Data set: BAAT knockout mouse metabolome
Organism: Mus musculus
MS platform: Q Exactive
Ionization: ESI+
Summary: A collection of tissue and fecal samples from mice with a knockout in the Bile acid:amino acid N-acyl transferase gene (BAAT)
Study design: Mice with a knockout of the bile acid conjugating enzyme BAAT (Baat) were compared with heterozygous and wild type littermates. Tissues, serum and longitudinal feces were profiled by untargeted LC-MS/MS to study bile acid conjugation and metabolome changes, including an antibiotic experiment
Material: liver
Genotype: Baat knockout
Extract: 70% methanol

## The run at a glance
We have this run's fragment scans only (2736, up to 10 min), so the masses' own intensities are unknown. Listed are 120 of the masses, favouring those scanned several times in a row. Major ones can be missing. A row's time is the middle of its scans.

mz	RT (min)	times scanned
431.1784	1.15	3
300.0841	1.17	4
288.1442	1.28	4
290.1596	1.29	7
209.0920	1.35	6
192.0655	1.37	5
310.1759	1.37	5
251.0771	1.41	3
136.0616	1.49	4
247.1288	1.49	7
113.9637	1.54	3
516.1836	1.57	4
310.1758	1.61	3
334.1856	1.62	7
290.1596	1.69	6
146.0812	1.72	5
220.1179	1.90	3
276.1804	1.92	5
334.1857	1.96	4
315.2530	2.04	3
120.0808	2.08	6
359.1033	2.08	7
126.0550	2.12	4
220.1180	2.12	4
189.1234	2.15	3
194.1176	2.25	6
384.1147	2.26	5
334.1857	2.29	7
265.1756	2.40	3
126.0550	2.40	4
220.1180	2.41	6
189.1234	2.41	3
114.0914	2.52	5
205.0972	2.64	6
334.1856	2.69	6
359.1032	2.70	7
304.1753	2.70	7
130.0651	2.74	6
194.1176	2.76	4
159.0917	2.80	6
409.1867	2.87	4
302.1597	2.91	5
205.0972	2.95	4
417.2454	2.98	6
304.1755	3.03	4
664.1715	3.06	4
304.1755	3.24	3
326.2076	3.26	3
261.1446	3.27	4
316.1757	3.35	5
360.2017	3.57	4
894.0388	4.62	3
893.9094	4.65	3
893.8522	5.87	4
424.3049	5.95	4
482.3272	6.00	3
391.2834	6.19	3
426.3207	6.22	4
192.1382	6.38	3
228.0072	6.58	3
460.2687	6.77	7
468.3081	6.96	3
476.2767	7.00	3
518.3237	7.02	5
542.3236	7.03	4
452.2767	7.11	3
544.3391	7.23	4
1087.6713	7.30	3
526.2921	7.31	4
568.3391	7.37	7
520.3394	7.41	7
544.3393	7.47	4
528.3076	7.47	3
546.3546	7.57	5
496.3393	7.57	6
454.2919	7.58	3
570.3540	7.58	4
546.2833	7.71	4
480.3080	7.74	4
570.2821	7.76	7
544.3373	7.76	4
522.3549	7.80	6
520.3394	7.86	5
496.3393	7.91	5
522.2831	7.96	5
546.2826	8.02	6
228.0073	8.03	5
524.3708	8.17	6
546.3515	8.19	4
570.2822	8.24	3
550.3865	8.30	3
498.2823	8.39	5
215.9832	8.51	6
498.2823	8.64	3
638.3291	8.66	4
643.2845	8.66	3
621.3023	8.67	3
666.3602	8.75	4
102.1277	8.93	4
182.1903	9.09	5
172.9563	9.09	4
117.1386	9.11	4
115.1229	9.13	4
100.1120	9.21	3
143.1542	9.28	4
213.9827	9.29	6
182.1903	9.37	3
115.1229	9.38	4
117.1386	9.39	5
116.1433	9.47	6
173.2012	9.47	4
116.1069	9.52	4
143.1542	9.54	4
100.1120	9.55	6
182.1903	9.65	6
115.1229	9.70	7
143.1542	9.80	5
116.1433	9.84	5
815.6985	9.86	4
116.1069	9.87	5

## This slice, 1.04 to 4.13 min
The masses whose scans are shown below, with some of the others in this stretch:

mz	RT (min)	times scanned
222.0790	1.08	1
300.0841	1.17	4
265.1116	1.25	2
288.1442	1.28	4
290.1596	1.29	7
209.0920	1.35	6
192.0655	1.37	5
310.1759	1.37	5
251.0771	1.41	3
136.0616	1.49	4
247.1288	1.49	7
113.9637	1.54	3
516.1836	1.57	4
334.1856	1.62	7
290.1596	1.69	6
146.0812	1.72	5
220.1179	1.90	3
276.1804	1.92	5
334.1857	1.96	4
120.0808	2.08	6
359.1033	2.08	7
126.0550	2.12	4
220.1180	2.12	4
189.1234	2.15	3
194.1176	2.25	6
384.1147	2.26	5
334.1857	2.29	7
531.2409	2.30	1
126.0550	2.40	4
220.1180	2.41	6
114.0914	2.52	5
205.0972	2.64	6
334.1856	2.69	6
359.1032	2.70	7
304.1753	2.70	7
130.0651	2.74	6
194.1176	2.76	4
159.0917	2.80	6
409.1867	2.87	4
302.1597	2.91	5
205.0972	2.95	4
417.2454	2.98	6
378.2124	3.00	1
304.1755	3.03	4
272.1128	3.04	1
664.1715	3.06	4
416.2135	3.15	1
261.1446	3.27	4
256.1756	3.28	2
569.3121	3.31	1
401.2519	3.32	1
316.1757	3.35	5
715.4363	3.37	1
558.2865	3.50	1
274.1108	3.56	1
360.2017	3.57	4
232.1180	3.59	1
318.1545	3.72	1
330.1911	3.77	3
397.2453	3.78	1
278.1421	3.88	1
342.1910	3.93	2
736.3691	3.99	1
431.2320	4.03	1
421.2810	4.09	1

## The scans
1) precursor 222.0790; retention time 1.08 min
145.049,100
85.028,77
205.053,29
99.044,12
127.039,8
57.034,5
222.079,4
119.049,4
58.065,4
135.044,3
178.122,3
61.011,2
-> Composition C8H16NO4S+; not identified further.
Assigned peaks: m/z 222.079 C8H16NO4S+ precursor | m/z 205.053 C8H13O4S+ (NH3 lost) | m/z 145.049 C6H9O4+ (C2H7NS lost) | m/z 127.039 C6H7O3+ | m/z 119.049 C8H7O+ | m/z 99.044 C5H7O2+ | m/z 85.028 C4H5O2+ | m/z 57.034 C3H5O+

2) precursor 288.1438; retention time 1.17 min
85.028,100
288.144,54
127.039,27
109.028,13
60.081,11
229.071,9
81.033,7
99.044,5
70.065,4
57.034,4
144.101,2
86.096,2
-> Composition C13H22NO6+; not identified further.
Assigned peaks: m/z 288.144 C13H22NO6+ precursor | m/z 229.071 C10H13O6+ (C3H9N lost) | m/z 127.039 C6H7O3+ | m/z 109.028 C6H5O2+ | m/z 99.044 C5H7O2+ | m/z 85.028 C4H5O2+ | m/z 81.033 C5H5O+ | m/z 70.065 C4H8N+ | m/z 60.081 C3H10N+

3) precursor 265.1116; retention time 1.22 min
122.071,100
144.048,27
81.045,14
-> Composition C12H17N4OS+; not identified further.
Assigned peaks: m/z 144.048 C6H10NOS+ | m/z 122.071 C6H8N3+ | m/z 81.045 C4H5N2+

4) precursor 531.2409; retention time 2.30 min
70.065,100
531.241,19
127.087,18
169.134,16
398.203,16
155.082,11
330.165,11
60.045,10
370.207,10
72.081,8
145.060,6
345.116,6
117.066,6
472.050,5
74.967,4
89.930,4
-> C21H35N6O10+; most likely C21H34N6O10 as [M+H]+. No structure assigned.
Assigned peaks: m/z 531.241 C21H35N6O10+ precursor | m/z 345.116 C11H17N6O7+ | m/z 169.134 C9H17N2O+ | m/z 155.082 C7H11N2O2+ | m/z 145.060 C5H9N2O3+ | m/z 127.087 C6H11N2O+ | m/z 117.066 C4H9N2O2+ | m/z 72.081 C4H10N+ | m/z 70.065 C4H8N+ | m/z 60.045 C2H6NO+

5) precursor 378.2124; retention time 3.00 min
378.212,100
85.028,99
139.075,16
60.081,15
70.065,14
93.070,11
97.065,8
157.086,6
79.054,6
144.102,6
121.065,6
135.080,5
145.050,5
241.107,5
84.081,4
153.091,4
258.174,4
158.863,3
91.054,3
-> Candidate ion formulas, none certain: C17H32NO8+, score 0.88. Assuming C17H32NO8+: assigned product ions: 157.086 C8H13O3+, 145.050 C6H9O4+, 139.075 C8H11O2+, 135.080 C9H11O+, 121.065 C8H9O+, 97.065 C6H9O+, 93.070 C7H9+, 85.028 C4H5O2+, 79.054 C6H7+.

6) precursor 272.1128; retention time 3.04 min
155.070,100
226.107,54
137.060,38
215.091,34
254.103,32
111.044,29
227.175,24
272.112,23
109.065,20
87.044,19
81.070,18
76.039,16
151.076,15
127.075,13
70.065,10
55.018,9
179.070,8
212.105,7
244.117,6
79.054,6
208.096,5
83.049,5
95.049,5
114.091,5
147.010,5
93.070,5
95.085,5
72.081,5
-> Composition C12H18NO6+; not identified further.
Candidates for C12H17NO6 [M+H]+, with the chance of each: O=C(O)CNC(=O)CC1CCC2(CCCC(=O)O2)O1 (in silico) (11%) | none of these (89%)
Assigned peaks: m/z 272.112 C12H18NO6+ precursor | m/z 254.103 C12H16NO5+ (H2O lost) | m/z 244.117 C11H18NO5+ (CO lost) | m/z 226.107 C11H16NO4+ (CH2O2 lost) | m/z 215.091 C10H15O5+ (C2H3NO lost) | m/z 208.096 C11H14NO3+ (CH2O2 + H2O lost) | m/z 179.070 C10H11O3+ (C2H7NO3 lost) | m/z 155.070 C8H11O3+ | m/z 151.076 C9H11O2+ | m/z 137.060 C8H9O2+ | m/z 127.075 C7H11O2+ | m/z 114.091 C6H12NO+ | m/z 111.044 C6H7O2+ | m/z 109.065 C7H9O+ | m/z 95.085 C7H11+ | m/z 95.049 C6H7O+ | m/z 93.070 C7H9+ | m/z 87.044 C4H7O2+ | m/z 83.049 C5H7O+ | m/z 81.070 C6H9+ | m/z 79.054 C6H7+ | m/z 76.039 C2H6NO2+ | m/z 72.081 C4H10N+ | m/z 70.065 C4H8N+ | m/z 55.018 C3H3O+

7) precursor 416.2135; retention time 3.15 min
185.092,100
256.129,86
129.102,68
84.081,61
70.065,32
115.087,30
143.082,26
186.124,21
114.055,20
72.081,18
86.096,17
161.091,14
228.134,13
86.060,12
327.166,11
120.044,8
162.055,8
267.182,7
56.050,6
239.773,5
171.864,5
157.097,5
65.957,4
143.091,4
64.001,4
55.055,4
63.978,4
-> C17H30N5O7+; most likely C17H29N5O7 as [M+H]+. No structure assigned.
Assigned peaks: m/z 327.166 C14H23N4O5+ (C3H7NO2 lost) | m/z 267.182 C13H23N4O2+ | m/z 256.129 C11H18N3O4+ | m/z 228.134 C10H18N3O3+ | m/z 186.124 C8H16N3O2+ | m/z 185.092 C8H13N2O3+ | m/z 162.055 C9H8NO2+ | m/z 161.091 C6H13N2O3+ | m/z 157.097 C7H13N2O2+ | m/z 143.082 C6H11N2O2+ | m/z 120.044 C7H6NO+ | m/z 115.087 C5H11N2O+ | m/z 114.055 C5H8NO2+ | m/z 86.096 C5H12N+ | m/z 86.060 C4H8NO+ | m/z 84.081 C5H10N+ | m/z 72.081 C4H10N+ | m/z 70.065 C4H8N+ | m/z 56.050 C3H6N+

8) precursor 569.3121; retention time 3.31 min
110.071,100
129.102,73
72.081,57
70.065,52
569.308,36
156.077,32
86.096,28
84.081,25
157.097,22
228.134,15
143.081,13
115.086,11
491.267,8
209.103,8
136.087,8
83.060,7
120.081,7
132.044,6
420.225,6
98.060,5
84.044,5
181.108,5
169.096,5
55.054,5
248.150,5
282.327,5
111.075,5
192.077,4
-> Fragments with one fitting formula: 157.097 C7H13N2O2+, 156.077 C6H10N3O2+, 143.081 C6H11N2O2+, 136.087 C7H10N3+, 115.086 C5H11N2O+, 110.071 C5H8N3+, 98.060 C5H8NO+, 86.096 C5H12N+, 84.081 C5H10N+, 84.044 C4H6NO+, 83.060 C4H7N2+, 72.081 C4H10N+, 70.065 C4H8N+. Commonly read as 110.071 (histidine immonium), 86.096 (leucine or isoleucine immonium), 84.081 (lysine or pipecolate immonium), though other structures fit.

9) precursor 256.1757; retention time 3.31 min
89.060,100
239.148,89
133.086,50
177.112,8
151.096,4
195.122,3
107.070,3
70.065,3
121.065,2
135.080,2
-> C10H22O6, seen as [M+NH4]+; assigned to pentaethylene glycol, OCCOCCOCCOCCOCCO. Class: Organooxygen compounds.
Candidates for C10H22O6 [M+NH4]+, with the chance of each: pentaethylene glycol, OCCOCCOCCOCCOCCO (91%) | none of these (9%)
Assigned peaks: m/z 239.148 C10H23O6+ (NH3 lost) | m/z 177.112 C8H17O4+ from *CCOCCOCCOCCO | m/z 133.086 C6H13O3+ from *CCOCCOCCO | m/z 89.060 C4H9O2+ from *CCOCCO

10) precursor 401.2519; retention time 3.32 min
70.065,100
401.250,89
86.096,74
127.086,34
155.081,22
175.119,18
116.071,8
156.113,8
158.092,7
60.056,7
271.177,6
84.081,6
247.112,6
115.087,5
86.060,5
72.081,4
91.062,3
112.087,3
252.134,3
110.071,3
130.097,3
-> Tentative composition C17H33N6O5+.
Assigned peaks: m/z 401.250 C17H33N6O5+ precursor | m/z 271.177 C12H23N4O3+ | m/z 175.119 C6H15N4O2+ | m/z 158.092 C6H12N3O2+ | m/z 156.113 C7H14N3O+ | m/z 155.081 C7H11N2O2+ | m/z 127.086 C6H11N2O+ | m/z 116.071 C5H10NO2+ | m/z 115.087 C5H11N2O+ | m/z 86.096 C5H12N+ | m/z 86.060 C4H8NO+ | m/z 84.081 C5H10N+ | m/z 72.081 C4H10N+ | m/z 70.065 C4H8N+

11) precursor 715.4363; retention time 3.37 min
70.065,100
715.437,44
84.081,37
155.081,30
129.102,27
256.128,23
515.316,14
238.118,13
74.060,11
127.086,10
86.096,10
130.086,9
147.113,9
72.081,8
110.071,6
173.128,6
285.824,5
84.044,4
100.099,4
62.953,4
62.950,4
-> Fragments with one fitting formula: 147.113 C6H15N2O2+, 130.086 C6H12NO2+, 127.086 C6H11N2O+, 110.071 C5H8N3+, 86.096 C5H12N+, 84.081 C5H10N+, 74.060 C3H8NO+, 72.081 C4H10N+, 70.065 C4H8N+. Commonly read as 84.081 (lysine or pipecolate immonium), 70.065 (proline immonium), though other structures fit.

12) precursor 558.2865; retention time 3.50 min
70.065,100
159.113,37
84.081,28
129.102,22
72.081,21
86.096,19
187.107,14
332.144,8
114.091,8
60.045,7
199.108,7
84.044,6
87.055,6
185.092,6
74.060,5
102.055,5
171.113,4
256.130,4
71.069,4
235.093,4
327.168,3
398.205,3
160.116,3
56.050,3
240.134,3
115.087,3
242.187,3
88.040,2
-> Fragments with one fitting formula: 159.113 C7H15N2O2+, 114.091 C6H12NO+, 87.055 C3H7N2O+, 86.096 C5H12N+, 84.081 C5H10N+, 84.044 C4H6NO+, 74.060 C3H8NO+, 72.081 C4H10N+, 70.065 C4H8N+, 60.045 C2H6NO+. Commonly read as 86.096 (leucine or isoleucine immonium), 84.081 (lysine or pipecolate immonium), 70.065 (proline immonium), though other structures fit.

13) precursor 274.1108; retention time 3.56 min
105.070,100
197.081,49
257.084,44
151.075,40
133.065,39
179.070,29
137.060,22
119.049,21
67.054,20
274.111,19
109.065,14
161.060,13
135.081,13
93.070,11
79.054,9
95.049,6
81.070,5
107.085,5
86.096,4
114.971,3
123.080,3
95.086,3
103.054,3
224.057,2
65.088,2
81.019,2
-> Tentative composition C12H20NO4S+.
Assigned peaks: m/z 274.111 C12H20NO4S+ precursor | m/z 257.084 C12H17O4S+ (NH3 lost) | m/z 197.081 C10H13O4+ (C2H7NS lost) | m/z 179.070 C10H11O3+ | m/z 161.060 C10H9O2+ | m/z 151.075 C9H11O2+ | m/z 137.060 C8H9O2+ | m/z 135.081 C9H11O+ | m/z 133.065 C9H9O+ | m/z 119.049 C8H7O+ | m/z 109.065 C7H9O+ | m/z 107.085 C8H11+ | m/z 105.070 C8H9+ | m/z 95.049 C6H7O+ | m/z 93.070 C7H9+ | m/z 81.070 C6H9+ | m/z 79.054 C6H7+ | m/z 67.054 C5H7+

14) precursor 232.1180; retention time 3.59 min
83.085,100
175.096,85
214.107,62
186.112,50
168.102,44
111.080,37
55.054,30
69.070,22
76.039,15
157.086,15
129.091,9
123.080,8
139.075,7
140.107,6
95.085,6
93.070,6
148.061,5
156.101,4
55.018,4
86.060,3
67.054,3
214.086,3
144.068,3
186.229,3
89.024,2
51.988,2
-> Putatively Suberyl glycine (C10H17NO5, [M+H]+): O=C(O)CCCCCCC(=O)NCC(=O)O.
Assigned peaks: m/z 214.107 C10H16NO4+ (H2O lost) | m/z 186.112 C9H16NO3+ (CH2O2 lost) | m/z 175.096 C8H15O4+ (C2H3NO lost) | m/z 168.102 C9H14NO2+ (CH2O2 + H2O lost) | m/z 157.086 C8H13O3+ from *C(=O)CCCCCCC(=O)O | m/z 156.101 C8H14NO2+ (C2H4O3 lost) | m/z 140.107 C8H14NO+ (C2H4O4 lost) | m/z 139.075 C8H11O2+ (C2H7NO3 lost) | m/z 123.080 C8H11O+ | m/z 111.080 C7H11O+ | m/z 95.085 C7H11+ | m/z 93.070 C7H9+ | m/z 83.085 C6H11+ | m/z 76.039 C2H6NO2+ | m/z 69.070 C5H9+ | m/z 67.054 C5H7+ | m/z 55.054 C4H7+ | m/z 55.018 C3H3O+

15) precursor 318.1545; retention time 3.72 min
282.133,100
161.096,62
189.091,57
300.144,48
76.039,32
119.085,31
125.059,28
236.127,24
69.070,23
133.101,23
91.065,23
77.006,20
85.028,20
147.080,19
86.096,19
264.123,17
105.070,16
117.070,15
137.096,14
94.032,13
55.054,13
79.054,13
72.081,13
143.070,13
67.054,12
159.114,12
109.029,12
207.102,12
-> Composition C14H24NO7+; not identified further.
Assigned peaks: m/z 300.144 C14H22NO6+ (H2O lost) | m/z 282.133 C14H20NO5+ (2 H2O lost) | m/z 264.123 C14H18NO4+ (3 H2O lost) | m/z 236.127 C13H18NO3+ | m/z 207.102 C12H15O3+ | m/z 189.091 C12H13O2+ | m/z 161.096 C11H13O+ | m/z 147.080 C10H11O+ | m/z 143.070 C7H11O3+ | m/z 137.096 C9H13O+ | m/z 133.101 C10H13+ | m/z 125.059 C7H9O2+ | m/z 119.085 C9H11+ | m/z 117.070 C9H9+ | m/z 109.029 C6H5O2+ | m/z 105.070 C8H9+ | m/z 86.096 C5H12N+ | m/z 85.028 C4H5O2+ | m/z 79.054 C6H7+ | m/z 76.039 C2H6NO2+ | m/z 72.081 C4H10N+ | m/z 69.070 C5H9+ | m/z 67.054 C5H7+ | m/z 55.054 C4H7+

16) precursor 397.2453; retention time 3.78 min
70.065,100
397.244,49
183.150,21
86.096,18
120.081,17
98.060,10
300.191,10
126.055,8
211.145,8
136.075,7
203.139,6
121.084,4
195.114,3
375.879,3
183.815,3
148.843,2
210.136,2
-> C19H33N4O5+; most likely C19H32N4O5 as [M+H]+. No structure assigned. Class: Polypeptides.
Candidates for C19H32N4O5 [M+H]+, with the chance of each: CC(C)CC(NC(=O)C1CCCN1C(=O)C1CCCN1)C(=O)NC(C)C(=O)O (in silico) (17%) | CCC(C)C(NC(=O)C1CCCN1C(=O)C1CCCN1)C(=O)NC(C)C(=O)O (in silico) (4%) | none of these (79%)
Assigned peaks: m/z 397.244 C19H33N4O5+ precursor | m/z 300.191 C14H26N3O4+ (C5H7NO lost) | m/z 211.145 C11H19N2O2+ | m/z 203.139 C9H19N2O3+ | m/z 183.150 C10H19N2O+ | m/z 136.075 C8H10NO+ | m/z 126.055 C6H8NO2+ | m/z 98.060 C5H8NO+ | m/z 86.096 C5H12N+ | m/z 70.065 C4H8N+

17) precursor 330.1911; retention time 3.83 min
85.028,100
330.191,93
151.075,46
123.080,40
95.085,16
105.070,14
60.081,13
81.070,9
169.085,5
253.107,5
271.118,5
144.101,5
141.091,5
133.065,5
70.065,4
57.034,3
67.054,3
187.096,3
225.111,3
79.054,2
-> Lipid: CAR 9:2;O2 (C16H27NO6, [M+H]+).
Assigned peaks: m/z 330.191 C16H28NO6+ precursor | m/z 271.118 C13H19O6+ (C3H9N lost) | m/z 253.107 C13H17O5+ | m/z 169.085 C9H13O3+ | m/z 151.075 C9H11O2+ | m/z 144.101 C7H14NO2+ | m/z 141.091 C8H13O2+ | m/z 133.065 C9H9O+ | m/z 123.080 C8H11O+ | m/z 105.070 C8H9+ | m/z 95.085 C7H11+ | m/z 85.028 C4H5O2+ | m/z 81.070 C6H9+ | m/z 60.081 C3H10N+

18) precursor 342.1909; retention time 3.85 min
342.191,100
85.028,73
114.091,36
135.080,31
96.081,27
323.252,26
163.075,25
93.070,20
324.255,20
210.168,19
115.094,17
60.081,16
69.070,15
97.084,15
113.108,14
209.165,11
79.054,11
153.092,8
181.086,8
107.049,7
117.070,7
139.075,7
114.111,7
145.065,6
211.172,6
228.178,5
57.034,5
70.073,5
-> Lipid: CAR 10:3;O2 (C17H27NO6, [M+H]+).
Assigned peaks: m/z 342.191 C17H28NO6+ precursor | m/z 181.086 C10H13O3+ | m/z 163.075 C10H11O2+ | m/z 153.092 C9H13O2+ | m/z 145.065 C10H9O+ | m/z 139.075 C8H11O2+ | m/z 135.080 C9H11O+ | m/z 117.070 C9H9+ | m/z 114.091 C6H12NO+ | m/z 107.049 C7H7O+ | m/z 96.081 C6H10N+ | m/z 93.070 C7H9+ | m/z 85.028 C4H5O2+ | m/z 79.054 C6H7+ | m/z 69.070 C5H9+ | m/z 60.081 C3H10N+ | m/z 57.034 C3H5O+

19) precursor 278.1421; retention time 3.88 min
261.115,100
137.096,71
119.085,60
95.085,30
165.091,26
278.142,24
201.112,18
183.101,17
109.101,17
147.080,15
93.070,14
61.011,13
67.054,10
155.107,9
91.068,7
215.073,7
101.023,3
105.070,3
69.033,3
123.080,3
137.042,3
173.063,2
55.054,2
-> Composition C12H24NO4S+; not identified further.
Assigned peaks: m/z 278.142 C12H24NO4S+ precursor | m/z 261.115 C12H21O4S+ (NH3 lost) | m/z 215.073 C10H15O3S+ | m/z 201.112 C10H17O4+ (C2H7NS lost) | m/z 183.101 C10H15O3+ | m/z 165.091 C10H13O2+ | m/z 155.107 C9H15O2+ | m/z 147.080 C10H11O+ | m/z 137.096 C9H13O+ | m/z 119.085 C9H11+ | m/z 109.101 C8H13+ | m/z 95.085 C7H11+ | m/z 93.070 C7H9+ | m/z 67.054 C5H7+ | m/z 61.011 C2H5S+

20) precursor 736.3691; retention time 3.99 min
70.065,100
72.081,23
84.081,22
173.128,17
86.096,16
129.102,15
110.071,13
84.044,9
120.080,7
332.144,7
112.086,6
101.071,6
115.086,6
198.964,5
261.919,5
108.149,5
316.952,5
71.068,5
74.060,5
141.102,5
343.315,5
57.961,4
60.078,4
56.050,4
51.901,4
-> Fragments with one fitting formula: 173.128 C8H17N2O2+, 115.086 C5H11N2O+, 110.071 C5H8N3+, 101.071 C4H9N2O+, 86.096 C5H12N+, 84.081 C5H10N+, 84.044 C4H6NO+, 72.081 C4H10N+, 70.065 C4H8N+. Commonly read as 86.096 (leucine or isoleucine immonium), 84.081 (lysine or pipecolate immonium), 70.065 (proline immonium), though other structures fit.

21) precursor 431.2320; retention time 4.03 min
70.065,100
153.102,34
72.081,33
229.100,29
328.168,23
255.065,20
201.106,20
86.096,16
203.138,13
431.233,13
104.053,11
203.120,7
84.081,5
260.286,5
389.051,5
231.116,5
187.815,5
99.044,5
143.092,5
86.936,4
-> C19H35N4O5S+; most likely C19H34N4O5S as [M+H]+. No structure assigned.
Assigned peaks: m/z 431.233 C19H35N4O5S+ precursor | m/z 328.168 C15H26N3O3S+ | m/z 203.138 C9H19N2O3+ | m/z 203.120 C9H19N2OS+ | m/z 201.106 C9H17N2OS+ | m/z 153.102 C8H13N2O+ | m/z 143.092 C5H11N4O+ | m/z 104.053 C4H10NS+ | m/z 99.044 C5H7O2+ | m/z 86.096 C5H12N+ | m/z 84.081 C5H10N+ | m/z 72.081 C4H10N+ | m/z 70.065 C4H8N+

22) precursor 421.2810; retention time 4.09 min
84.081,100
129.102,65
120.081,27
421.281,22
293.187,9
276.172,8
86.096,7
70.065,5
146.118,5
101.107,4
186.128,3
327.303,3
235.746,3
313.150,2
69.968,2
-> C22H37N4O4+; most likely C22H36N4O4 as [M+H]+. No structure assigned.
Candidates for C22H36N4O4 [M+H]+, with the chance of each: COC(=O)C(Cc1ccccc1)NC(=O)C(CC(C)C)NC(=O)C(N)CCCCN (in silico) (7%) | COC(=O)C(CC(C)C)NC(=O)C(Cc1ccccc1)NC(=O)C(N)CCCCN (in silico) (3%) | none of these (90%)
Assigned peaks: m/z 421.281 C22H37N4O4+ precursor | m/z 293.187 C16H25N2O3+ | m/z 146.118 C7H16NO2+ | m/z 86.096 C5H12N+ | m/z 84.081 C5H10N+ | m/z 70.065 C4H8N+

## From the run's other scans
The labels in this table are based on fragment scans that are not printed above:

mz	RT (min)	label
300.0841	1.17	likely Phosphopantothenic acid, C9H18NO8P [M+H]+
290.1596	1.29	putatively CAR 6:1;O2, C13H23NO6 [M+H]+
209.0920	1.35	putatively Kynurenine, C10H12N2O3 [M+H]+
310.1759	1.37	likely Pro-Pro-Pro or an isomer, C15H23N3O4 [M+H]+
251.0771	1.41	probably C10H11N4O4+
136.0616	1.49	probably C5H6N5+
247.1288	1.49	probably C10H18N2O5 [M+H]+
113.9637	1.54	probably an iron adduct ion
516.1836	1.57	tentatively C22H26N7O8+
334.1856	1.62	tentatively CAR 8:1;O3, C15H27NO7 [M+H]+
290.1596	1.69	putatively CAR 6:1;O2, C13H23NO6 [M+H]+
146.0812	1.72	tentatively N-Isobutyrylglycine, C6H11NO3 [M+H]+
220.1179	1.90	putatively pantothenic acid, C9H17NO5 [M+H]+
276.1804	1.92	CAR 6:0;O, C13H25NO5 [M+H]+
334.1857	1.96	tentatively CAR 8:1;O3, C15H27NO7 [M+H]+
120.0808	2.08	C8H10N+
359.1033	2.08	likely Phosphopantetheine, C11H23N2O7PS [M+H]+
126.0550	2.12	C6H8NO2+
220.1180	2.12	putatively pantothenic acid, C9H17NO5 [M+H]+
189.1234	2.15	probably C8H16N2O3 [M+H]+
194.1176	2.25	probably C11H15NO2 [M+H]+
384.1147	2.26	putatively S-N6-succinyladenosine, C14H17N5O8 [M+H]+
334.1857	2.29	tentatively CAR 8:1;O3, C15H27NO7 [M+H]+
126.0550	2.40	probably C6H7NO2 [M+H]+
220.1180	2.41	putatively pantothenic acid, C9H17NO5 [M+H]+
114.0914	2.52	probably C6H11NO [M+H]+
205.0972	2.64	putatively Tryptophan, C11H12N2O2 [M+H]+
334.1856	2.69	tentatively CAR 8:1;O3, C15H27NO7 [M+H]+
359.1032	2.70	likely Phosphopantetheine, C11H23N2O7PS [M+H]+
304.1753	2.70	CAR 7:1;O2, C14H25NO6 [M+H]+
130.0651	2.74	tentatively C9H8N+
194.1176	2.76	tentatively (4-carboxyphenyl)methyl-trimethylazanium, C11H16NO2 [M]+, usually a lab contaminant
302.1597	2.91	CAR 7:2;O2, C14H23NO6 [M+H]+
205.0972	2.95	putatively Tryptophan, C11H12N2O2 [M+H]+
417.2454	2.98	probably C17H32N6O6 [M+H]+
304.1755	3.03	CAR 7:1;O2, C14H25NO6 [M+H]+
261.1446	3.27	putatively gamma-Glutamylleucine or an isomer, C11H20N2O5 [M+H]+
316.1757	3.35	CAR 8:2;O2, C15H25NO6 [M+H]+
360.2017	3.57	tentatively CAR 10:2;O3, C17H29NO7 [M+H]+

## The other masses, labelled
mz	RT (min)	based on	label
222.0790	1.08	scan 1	C8H16NO4S+
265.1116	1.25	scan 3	C12H17N4OS+
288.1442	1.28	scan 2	C13H22NO6+
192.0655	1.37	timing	probably [M+H-NH3]+ of the molecule that gives 209.0920 (putatively Kynurenine)
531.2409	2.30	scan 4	probably C21H34N6O10 [M+H]+
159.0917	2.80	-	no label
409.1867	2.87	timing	probably [2M+H]+ of the molecule that gives 205.0972 (putatively Tryptophan)
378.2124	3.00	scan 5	no label
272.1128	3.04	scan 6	C12H18NO6+
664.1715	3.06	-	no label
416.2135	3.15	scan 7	probably C17H29N5O7 [M+H]+
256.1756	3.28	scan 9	pentaethylene glycol, C10H22O6 [M+NH4]+, usually a lab contaminant
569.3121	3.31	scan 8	no label
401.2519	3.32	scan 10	tentatively C17H33N6O5+
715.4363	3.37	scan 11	no label
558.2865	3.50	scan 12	no label
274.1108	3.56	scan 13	tentatively C12H20NO4S+
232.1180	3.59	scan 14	putatively Suberyl glycine, C10H17NO5 [M+H]+
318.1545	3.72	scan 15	C14H24NO7+
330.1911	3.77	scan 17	CAR 9:2;O2, C16H27NO6 [M+H]+
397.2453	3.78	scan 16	probably C19H32N4O5 [M+H]+
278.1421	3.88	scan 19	C12H24NO4S+
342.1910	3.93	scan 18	CAR 10:3;O2, C17H27NO6 [M+H]+
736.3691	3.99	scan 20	no label
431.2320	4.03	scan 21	probably C19H34N4O5S [M+H]+
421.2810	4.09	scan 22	probably C22H36N4O4 [M+H]+

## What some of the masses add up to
- At 1.35 min, 2 masses probably come from one molecule, putatively Kynurenine (C10H12N2O3): 209.0920 [M+H]+ and 192.0655 [M+H-NH3]+.
- At 2.95 min, 2 masses probably come from one molecule, putatively Tryptophan (C11H12N2O2): 205.0972 [M+H]+ and 409.1867 [2M+H]+.